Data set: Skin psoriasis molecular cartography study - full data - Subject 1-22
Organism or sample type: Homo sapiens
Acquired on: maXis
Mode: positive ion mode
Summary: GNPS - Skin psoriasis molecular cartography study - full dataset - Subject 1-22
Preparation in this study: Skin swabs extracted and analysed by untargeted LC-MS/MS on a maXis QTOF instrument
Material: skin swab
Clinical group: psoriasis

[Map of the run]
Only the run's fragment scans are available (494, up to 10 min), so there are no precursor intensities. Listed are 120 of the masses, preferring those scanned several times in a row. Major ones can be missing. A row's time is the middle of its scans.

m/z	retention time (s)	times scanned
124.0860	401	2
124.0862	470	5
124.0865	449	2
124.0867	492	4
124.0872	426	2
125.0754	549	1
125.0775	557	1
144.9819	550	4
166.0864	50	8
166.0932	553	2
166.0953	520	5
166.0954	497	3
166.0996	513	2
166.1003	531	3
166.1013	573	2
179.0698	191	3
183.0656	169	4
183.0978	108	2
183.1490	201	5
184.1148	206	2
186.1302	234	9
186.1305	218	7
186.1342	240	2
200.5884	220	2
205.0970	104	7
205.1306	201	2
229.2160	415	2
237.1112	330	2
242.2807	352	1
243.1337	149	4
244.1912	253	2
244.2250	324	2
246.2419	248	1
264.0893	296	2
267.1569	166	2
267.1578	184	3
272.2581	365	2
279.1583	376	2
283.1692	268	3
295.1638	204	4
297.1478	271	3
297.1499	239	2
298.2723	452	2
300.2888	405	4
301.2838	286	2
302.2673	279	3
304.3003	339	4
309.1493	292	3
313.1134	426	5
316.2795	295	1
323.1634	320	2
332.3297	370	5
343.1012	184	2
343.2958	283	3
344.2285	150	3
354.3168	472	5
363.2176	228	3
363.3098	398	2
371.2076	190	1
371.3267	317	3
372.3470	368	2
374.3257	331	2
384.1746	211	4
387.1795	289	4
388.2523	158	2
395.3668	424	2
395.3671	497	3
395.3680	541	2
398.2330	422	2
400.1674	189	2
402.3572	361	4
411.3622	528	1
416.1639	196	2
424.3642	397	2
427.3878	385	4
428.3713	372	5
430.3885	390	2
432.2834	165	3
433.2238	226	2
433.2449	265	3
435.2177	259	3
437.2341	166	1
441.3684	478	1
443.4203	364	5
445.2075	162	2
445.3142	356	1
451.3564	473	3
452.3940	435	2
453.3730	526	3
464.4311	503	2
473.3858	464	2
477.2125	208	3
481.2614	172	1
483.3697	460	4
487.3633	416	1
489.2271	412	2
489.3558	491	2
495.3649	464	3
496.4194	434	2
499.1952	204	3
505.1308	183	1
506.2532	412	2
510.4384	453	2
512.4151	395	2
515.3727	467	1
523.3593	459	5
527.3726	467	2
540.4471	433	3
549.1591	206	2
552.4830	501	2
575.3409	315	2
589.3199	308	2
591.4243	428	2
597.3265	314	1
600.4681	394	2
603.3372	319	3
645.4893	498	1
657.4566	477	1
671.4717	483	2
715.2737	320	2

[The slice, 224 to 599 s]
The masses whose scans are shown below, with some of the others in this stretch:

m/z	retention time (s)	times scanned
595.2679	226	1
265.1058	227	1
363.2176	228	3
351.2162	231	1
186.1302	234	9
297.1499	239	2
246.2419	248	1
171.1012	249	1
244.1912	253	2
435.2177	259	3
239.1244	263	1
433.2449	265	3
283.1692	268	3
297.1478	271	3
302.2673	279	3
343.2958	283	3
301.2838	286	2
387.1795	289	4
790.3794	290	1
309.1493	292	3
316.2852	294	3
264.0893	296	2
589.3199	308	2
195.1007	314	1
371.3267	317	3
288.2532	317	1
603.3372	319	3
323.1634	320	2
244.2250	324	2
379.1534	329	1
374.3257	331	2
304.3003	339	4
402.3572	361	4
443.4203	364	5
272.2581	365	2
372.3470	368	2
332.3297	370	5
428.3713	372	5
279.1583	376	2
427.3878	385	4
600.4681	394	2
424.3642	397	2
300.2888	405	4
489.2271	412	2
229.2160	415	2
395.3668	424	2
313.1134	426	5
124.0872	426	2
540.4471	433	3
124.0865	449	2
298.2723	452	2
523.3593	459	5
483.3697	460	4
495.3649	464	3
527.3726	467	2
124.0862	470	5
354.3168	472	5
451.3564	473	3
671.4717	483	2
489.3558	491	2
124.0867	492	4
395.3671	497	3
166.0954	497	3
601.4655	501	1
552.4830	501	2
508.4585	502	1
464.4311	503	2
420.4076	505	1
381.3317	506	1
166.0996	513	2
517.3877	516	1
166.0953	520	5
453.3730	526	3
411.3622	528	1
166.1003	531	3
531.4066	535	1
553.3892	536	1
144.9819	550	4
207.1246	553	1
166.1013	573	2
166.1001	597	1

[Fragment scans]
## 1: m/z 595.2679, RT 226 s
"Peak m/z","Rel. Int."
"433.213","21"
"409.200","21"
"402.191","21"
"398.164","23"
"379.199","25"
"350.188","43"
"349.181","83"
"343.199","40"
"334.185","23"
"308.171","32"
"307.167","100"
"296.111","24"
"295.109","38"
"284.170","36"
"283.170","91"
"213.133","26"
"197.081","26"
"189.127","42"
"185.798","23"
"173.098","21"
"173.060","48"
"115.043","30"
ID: Losses from the precursor: C6H10O5 to 433.213. Formula: undetermined. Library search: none.

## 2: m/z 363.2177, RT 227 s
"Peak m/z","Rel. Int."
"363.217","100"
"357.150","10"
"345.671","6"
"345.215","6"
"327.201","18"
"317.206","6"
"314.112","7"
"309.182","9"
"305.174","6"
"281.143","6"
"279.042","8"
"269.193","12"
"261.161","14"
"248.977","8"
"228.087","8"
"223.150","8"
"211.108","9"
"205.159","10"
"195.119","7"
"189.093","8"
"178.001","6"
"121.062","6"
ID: Best ion formula, uncertain: C21H31O5+. A better scan would help confirm this.

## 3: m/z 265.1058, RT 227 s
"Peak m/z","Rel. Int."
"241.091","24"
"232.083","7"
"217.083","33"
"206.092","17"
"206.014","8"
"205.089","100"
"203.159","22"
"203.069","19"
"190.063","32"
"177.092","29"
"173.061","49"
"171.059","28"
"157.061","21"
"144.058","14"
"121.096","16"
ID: Composition C14H17O5+; not identified further. A better scan would help confirm this.

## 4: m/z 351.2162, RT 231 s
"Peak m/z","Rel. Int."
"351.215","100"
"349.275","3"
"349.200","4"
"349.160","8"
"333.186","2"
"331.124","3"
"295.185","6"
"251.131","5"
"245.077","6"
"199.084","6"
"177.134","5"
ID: Composition C20H31O5+; not identified further. A better scan would help confirm this.

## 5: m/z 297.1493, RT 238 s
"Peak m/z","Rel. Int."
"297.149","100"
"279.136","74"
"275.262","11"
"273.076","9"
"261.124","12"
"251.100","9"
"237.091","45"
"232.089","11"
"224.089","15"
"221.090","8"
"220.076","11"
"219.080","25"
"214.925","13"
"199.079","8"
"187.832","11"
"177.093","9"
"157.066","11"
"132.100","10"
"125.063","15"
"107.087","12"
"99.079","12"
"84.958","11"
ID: C19H21O3+; most likely C19H20O3 as [M+H]+. No structure assigned.

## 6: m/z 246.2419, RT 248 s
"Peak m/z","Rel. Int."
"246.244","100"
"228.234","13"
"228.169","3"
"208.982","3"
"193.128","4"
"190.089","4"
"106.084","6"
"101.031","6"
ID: Composition C14H32NO2+; not identified further.

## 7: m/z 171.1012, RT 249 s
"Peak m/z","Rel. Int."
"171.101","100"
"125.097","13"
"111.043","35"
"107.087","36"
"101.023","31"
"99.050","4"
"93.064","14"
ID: Composition C9H15O3+; not identified further. A better scan would help confirm this.

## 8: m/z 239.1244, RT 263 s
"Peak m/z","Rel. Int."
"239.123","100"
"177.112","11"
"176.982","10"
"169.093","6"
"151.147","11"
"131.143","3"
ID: Best ion formula, uncertain: C11H20NaO4+. (p = 0.54).
Peak assignments:
- 131.143 C8H19O+ loss of C3HNaO3
- 177.112 C8H17O4+ loss of C3H3Na
- 239.123 C11H20NaO4+ precursor
Structure candidates for C11H20O4 [M+Na]+, most likely first:
- Butyl butyryllactate, CCCCOC(=O)C(C)OC(=O)CCC, p=11%
- something else, p=89%

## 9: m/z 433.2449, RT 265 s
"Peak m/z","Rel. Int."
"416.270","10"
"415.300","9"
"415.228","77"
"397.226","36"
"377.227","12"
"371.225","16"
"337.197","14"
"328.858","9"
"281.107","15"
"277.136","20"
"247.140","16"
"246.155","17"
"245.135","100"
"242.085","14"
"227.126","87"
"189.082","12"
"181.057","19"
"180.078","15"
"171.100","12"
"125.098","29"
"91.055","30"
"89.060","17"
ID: Best ion formula, uncertain: C21H37O9+.

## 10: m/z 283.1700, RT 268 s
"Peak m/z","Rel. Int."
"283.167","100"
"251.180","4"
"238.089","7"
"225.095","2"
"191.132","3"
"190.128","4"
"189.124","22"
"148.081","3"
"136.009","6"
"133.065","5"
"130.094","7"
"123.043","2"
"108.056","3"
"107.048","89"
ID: Composition C19H23O2+; not identified further. A better scan would help confirm this. (p = 0.95).
Peak assignments:
- 107.048 C7H7O+ loss of C12H16O
- 133.065 C9H9O+ loss of C10H14O
- 283.167 C19H23O2+ precursor
Structure candidates for C19H22O2 [M+H]+, most likely first:
- 1-(4-hydroxyphenyl)-7-phenylheptan-3-one, O=C(CCCCc1ccccc1)CCc1ccc(O)cc1, p=14%
- something else, p=86%

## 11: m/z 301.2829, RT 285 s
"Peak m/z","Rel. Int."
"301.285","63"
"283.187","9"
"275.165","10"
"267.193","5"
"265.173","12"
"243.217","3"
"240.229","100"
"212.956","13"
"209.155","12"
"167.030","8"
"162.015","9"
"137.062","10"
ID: Composition C17H37N2O2+; not identified further. A better scan would help confirm this. Much of the strong signal is not assigned to this ion.

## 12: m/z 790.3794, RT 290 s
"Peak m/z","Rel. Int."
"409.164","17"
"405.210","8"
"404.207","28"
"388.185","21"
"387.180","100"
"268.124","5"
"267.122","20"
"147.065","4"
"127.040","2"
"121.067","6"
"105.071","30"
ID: Best ion formula, uncertain: C44H56NO12+. Another ion of the same compound would help confirm this. (p = 0.70).
Peak assignments:
- 105.071 C8H9+
- 267.122 C14H19O5+
- 387.180 C22H27O6+
- 404.207 C22H30NO6+
- 409.164 C24H25O6+

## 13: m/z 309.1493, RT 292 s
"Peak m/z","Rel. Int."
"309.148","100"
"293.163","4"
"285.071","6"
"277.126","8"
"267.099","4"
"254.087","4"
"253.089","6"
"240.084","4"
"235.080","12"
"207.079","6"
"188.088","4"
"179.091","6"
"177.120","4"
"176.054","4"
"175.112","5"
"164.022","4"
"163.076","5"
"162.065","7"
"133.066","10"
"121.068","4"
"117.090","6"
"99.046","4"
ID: Composition C20H21O3+; not identified further. A better scan would help confirm this.

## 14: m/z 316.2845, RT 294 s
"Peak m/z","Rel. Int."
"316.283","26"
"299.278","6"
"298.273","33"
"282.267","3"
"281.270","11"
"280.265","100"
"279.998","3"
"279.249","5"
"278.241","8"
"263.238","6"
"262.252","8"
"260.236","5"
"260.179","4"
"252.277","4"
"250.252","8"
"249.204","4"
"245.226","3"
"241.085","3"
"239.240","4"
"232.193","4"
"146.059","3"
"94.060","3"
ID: C18H38NO3+; most likely C18H37NO3 as [M+H]+. No structure assigned. (p = 0.81).
Peak assignments:
- 250.252 C17H32N+
- 262.252 C18H32N+ loss of 3 H2O
- 263.238 C18H31O+ loss of 2 H2O + NH3
- 280.265 C18H34NO+ loss of 2 H2O
- 298.273 C18H36NO2+ loss of H2O
- 316.283 C18H38NO3+ precursor

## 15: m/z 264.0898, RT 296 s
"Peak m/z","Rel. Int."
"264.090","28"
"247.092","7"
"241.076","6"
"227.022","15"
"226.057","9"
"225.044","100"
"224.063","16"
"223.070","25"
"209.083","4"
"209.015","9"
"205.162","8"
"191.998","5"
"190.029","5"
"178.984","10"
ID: Reads as siloxane background ion. A better scan would help confirm this. (p = 0.93)

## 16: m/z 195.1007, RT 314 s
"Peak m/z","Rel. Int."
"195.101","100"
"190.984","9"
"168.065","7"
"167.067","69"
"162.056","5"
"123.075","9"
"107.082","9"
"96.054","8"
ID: Best ion formula, uncertain: C11H15O3+.

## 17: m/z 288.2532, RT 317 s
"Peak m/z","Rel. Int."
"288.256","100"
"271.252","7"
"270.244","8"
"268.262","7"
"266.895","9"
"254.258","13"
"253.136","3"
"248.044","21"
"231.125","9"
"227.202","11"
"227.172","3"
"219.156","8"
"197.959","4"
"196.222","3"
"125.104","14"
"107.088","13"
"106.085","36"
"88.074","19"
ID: Fragments with one fitting formula: 106.085 C4H12NO2+, 88.074 C4H10NO+. Formula: undetermined. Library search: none.

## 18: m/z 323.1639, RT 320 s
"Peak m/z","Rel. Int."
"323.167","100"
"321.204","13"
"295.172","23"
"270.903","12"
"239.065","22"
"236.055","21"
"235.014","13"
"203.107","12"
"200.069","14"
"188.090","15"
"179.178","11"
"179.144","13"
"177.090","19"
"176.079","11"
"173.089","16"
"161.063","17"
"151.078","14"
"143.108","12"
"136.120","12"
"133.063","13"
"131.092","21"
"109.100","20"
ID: Best ion formula, uncertain: C21H23O3+. Much of the strong signal is not assigned to this ion.

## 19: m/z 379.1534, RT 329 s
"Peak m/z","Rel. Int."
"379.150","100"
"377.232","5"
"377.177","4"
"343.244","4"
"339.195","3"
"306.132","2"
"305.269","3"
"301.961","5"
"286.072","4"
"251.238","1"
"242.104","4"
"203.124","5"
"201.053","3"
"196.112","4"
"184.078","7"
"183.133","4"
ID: Best ion formula, uncertain: C21H24NaO5+. Another ion of the same compound would help confirm this.

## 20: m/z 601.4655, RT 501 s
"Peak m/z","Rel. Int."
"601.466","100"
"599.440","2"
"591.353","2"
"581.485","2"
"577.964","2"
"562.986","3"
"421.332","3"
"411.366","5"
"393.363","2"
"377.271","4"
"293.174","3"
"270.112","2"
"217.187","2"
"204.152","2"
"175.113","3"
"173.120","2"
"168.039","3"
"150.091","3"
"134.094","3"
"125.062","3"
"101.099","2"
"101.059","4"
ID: Best ion formula, uncertain: C32H66NaO8+. Another ion of the same compound would help confirm this.

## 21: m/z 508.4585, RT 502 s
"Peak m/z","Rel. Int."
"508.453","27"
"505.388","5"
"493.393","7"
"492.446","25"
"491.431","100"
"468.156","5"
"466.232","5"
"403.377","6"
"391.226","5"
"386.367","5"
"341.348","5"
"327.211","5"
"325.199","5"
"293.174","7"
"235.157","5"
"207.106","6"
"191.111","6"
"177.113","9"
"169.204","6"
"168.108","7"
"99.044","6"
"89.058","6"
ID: C28H62NO6+; most likely C28H58O6 as [M+NH4]+. No structure assigned. (p = 0.89). Class: Organooxygen compounds. A better scan would help confirm this.
Peak assignments:
- 99.044 C5H7O2+
- 403.377 C24H51O4+ loss of C4H11NO2
- 491.431 C28H59O6+ loss of NH3
- 508.453 C28H62NO6+ precursor
Structure candidates for C28H58O6 [M+NH4]+, most likely first:
- 2-[2-[2-[2-(2-octadecoxyethoxy)ethoxy]ethoxy]ethoxy]ethanol, CCCCCCCCCCCCCCCCCCOCCOCCOCCOCCOCCO, p=36%
- something else, p=64%

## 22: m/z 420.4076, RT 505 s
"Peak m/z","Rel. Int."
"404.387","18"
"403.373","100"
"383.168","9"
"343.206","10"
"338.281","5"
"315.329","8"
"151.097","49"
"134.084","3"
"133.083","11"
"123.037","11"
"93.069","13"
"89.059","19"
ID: Best ion formula, uncertain: C24H54NO4+. A better scan would help confirm this. Much of the strong signal is not assigned to this ion.

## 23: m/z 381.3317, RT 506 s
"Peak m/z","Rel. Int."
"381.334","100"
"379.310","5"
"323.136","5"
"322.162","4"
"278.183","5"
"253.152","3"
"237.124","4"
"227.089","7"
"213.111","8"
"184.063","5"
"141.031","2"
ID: Best ion formula, uncertain: C22H46NaO3+. Another ion of the same compound would help confirm this.

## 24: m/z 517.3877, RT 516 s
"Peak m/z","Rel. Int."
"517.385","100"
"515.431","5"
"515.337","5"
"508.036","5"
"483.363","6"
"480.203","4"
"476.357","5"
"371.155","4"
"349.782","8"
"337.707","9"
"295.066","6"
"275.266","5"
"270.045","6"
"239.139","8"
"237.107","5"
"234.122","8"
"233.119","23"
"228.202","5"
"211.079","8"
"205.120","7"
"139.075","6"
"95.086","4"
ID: Best ion formula, uncertain: C30H54NaO5+. A better scan would help confirm this.

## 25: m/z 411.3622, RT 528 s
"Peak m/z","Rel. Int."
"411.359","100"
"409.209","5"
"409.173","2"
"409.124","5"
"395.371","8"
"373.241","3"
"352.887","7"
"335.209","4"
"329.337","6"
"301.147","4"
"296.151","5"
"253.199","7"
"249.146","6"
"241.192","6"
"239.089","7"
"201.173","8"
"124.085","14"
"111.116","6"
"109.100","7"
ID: Best ion formula, uncertain: C29H47O+. A better scan would help confirm this.

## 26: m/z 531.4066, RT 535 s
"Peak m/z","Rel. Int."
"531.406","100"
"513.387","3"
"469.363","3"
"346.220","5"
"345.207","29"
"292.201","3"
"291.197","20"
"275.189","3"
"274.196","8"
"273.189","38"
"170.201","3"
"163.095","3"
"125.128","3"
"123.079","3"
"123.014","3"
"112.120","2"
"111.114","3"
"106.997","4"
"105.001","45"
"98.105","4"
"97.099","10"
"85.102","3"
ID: Level 3: C30H58O5S | [M+H]+ | CCCCCCCCCCCCOC(=O)CCSCCC(=O)OCCCCCCC(O)CCCCC or isomer The spectrum does not place double bonds or branches. Class: Organic acids and derivatives > Carboxylic acids and derivatives.
Peak assignments:
- 85.102 C6H13+
- 105.001 C3H5O2S+
- 273.189 C15H29O2S+
- 345.207 C18H33O4S+ loss of C12H26O
- 531.406 C30H59O5S+ precursor

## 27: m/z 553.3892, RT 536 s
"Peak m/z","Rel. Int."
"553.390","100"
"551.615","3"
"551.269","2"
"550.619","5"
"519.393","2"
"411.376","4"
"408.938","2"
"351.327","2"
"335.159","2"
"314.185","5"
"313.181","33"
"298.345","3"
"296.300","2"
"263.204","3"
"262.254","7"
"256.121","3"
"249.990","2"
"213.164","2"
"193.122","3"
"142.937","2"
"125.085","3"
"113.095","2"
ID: Comes out with scan 26, and the two masses fit one molecule, C30H58O5S, as [M+H]+ there and [M+Na]+ here. From this scan alone: Tentatively vitamin e succinate, Cc1c(C)c2c(c(C)c1OC(=O)CCC(=O)O)CCC(C)(CCCC(C)CCCC(C)CCCC(C)C)O2 or a related isomer (C33H54O5, [M+Na]+). (p = 0.54). Class: Prenol lipids. A better scan would help confirm this.
Peak assignments:
- 113.095 C7H13O+
- 193.122 C12H17O2+
- 213.164 C16H21+
- 313.181 C20H25O3+
- 351.327 C23H43O2+
- 553.390 C33H54NaO5+ precursor

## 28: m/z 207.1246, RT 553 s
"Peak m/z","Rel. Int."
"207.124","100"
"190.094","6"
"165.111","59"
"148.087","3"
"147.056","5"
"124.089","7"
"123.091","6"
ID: Composition C10H15N4O+; not identified further. A better scan would help confirm this.

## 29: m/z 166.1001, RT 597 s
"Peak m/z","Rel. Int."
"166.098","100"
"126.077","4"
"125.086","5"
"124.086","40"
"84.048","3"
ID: C8H12N3O+; most likely C8H11N3O as [M+H]+. No structure assigned. (p = 0.83).
Peak assignments:
- 124.086 C6H10N3+ loss of C2H2O
- 166.098 C8H12N3O+ precursor
Structure candidates for C8H11N3O [M+H]+, most likely first:
- CC(=O)Nc1ccc(C)c(N)n1 (in silico), p=8%
- N-(2,4-diaminophenyl)acetamide, CC(=O)Nc1ccc(N)cc1N, p=8%
- CC(=O)Nc1nc(N)ccc1C (in silico), p=4%
- CC(=O)Nc1cc(C)cc(N)n1 (in silico), p=4%
- something else, p=76%

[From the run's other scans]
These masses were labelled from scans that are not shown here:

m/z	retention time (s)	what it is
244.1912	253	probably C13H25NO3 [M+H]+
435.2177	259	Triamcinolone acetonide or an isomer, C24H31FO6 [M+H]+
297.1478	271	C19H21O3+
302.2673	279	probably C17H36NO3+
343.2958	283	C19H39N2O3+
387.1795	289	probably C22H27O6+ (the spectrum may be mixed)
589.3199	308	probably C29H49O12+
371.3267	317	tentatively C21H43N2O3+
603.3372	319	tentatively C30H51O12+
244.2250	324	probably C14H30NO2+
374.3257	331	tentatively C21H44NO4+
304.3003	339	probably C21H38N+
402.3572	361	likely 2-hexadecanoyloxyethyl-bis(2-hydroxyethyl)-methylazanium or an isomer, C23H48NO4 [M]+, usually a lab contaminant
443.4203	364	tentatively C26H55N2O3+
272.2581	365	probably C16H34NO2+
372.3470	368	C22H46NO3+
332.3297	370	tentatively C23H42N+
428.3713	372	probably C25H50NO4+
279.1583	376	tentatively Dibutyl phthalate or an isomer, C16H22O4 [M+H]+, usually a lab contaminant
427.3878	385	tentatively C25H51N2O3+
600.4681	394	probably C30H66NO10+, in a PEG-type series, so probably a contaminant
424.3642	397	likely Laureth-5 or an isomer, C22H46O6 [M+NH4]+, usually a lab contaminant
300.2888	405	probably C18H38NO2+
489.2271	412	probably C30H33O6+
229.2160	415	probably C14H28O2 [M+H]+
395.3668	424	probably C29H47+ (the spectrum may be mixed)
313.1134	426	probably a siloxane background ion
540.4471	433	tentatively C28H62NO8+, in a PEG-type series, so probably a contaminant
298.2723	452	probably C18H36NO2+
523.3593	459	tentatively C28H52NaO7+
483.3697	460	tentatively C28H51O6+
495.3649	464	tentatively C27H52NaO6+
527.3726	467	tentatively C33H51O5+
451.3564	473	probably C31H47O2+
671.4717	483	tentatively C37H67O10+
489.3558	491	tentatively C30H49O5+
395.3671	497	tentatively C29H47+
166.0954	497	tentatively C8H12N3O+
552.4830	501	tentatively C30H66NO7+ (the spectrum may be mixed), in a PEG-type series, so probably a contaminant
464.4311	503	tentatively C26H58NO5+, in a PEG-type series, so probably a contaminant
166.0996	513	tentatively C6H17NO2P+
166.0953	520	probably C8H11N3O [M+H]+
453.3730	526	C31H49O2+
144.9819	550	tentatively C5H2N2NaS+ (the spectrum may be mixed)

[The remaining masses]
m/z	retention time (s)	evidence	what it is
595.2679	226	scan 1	unlabelled
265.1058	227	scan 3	probably C14H17O5+
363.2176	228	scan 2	tentatively C21H31O5+
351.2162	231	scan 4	probably C20H31O5+
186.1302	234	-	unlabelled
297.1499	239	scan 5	probably C19H20O3 [M+H]+
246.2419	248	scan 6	probably C14H32NO2+
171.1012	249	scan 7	probably C9H15O3+
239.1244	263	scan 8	tentatively C11H20NaO4+
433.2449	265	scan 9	tentatively C21H37O9+
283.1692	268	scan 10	probably C19H23O2+
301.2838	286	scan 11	probably C17H37N2O2+ (the spectrum may be mixed)
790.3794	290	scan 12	tentatively C44H56NO12+
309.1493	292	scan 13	probably C20H21O3+
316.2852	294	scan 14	probably C18H37NO3 [M+H]+
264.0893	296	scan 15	probably a siloxane background ion
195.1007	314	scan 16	tentatively C11H15O3+
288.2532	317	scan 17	unlabelled
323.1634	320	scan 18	tentatively C21H23O3+ (the spectrum may be mixed)
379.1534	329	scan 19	tentatively C21H24NaO5+
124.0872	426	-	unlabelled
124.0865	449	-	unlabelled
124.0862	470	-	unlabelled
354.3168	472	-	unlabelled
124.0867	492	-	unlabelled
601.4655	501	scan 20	tentatively C32H66NaO8+
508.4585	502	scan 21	probably C28H58O6 [M+NH4]+, in a PEG-type series, so probably a contaminant
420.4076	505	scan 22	tentatively C24H54NO4+ (the spectrum may be mixed), in a PEG-type series, so probably a contaminant
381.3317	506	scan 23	tentatively C22H46NaO3+
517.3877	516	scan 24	tentatively C30H54NaO5+
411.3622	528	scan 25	tentatively C29H47O+
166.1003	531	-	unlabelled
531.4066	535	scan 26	tentatively CCCCCCCCCCCCOC(=O)CCSCCC(=O)OCCCCCCC(O)CCCCC or an isomer, C30H58O5S [M+H]+, usually a lab contaminant
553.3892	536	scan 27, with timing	tentatively vitamin e succinate or an isomer, C33H54O5 [M+Na]+, though it may just be [M+Na]+ of the molecule that gives 531.4066 (tentatively CCCCCCCCCCCCOC(=O)CCSCCC(=O)OCCCCCCC(O)CCCCC or an isomer), usually a lab contaminant
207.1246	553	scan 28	probably C10H15N4O+
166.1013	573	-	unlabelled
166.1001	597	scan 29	probably C8H11N3O [M+H]+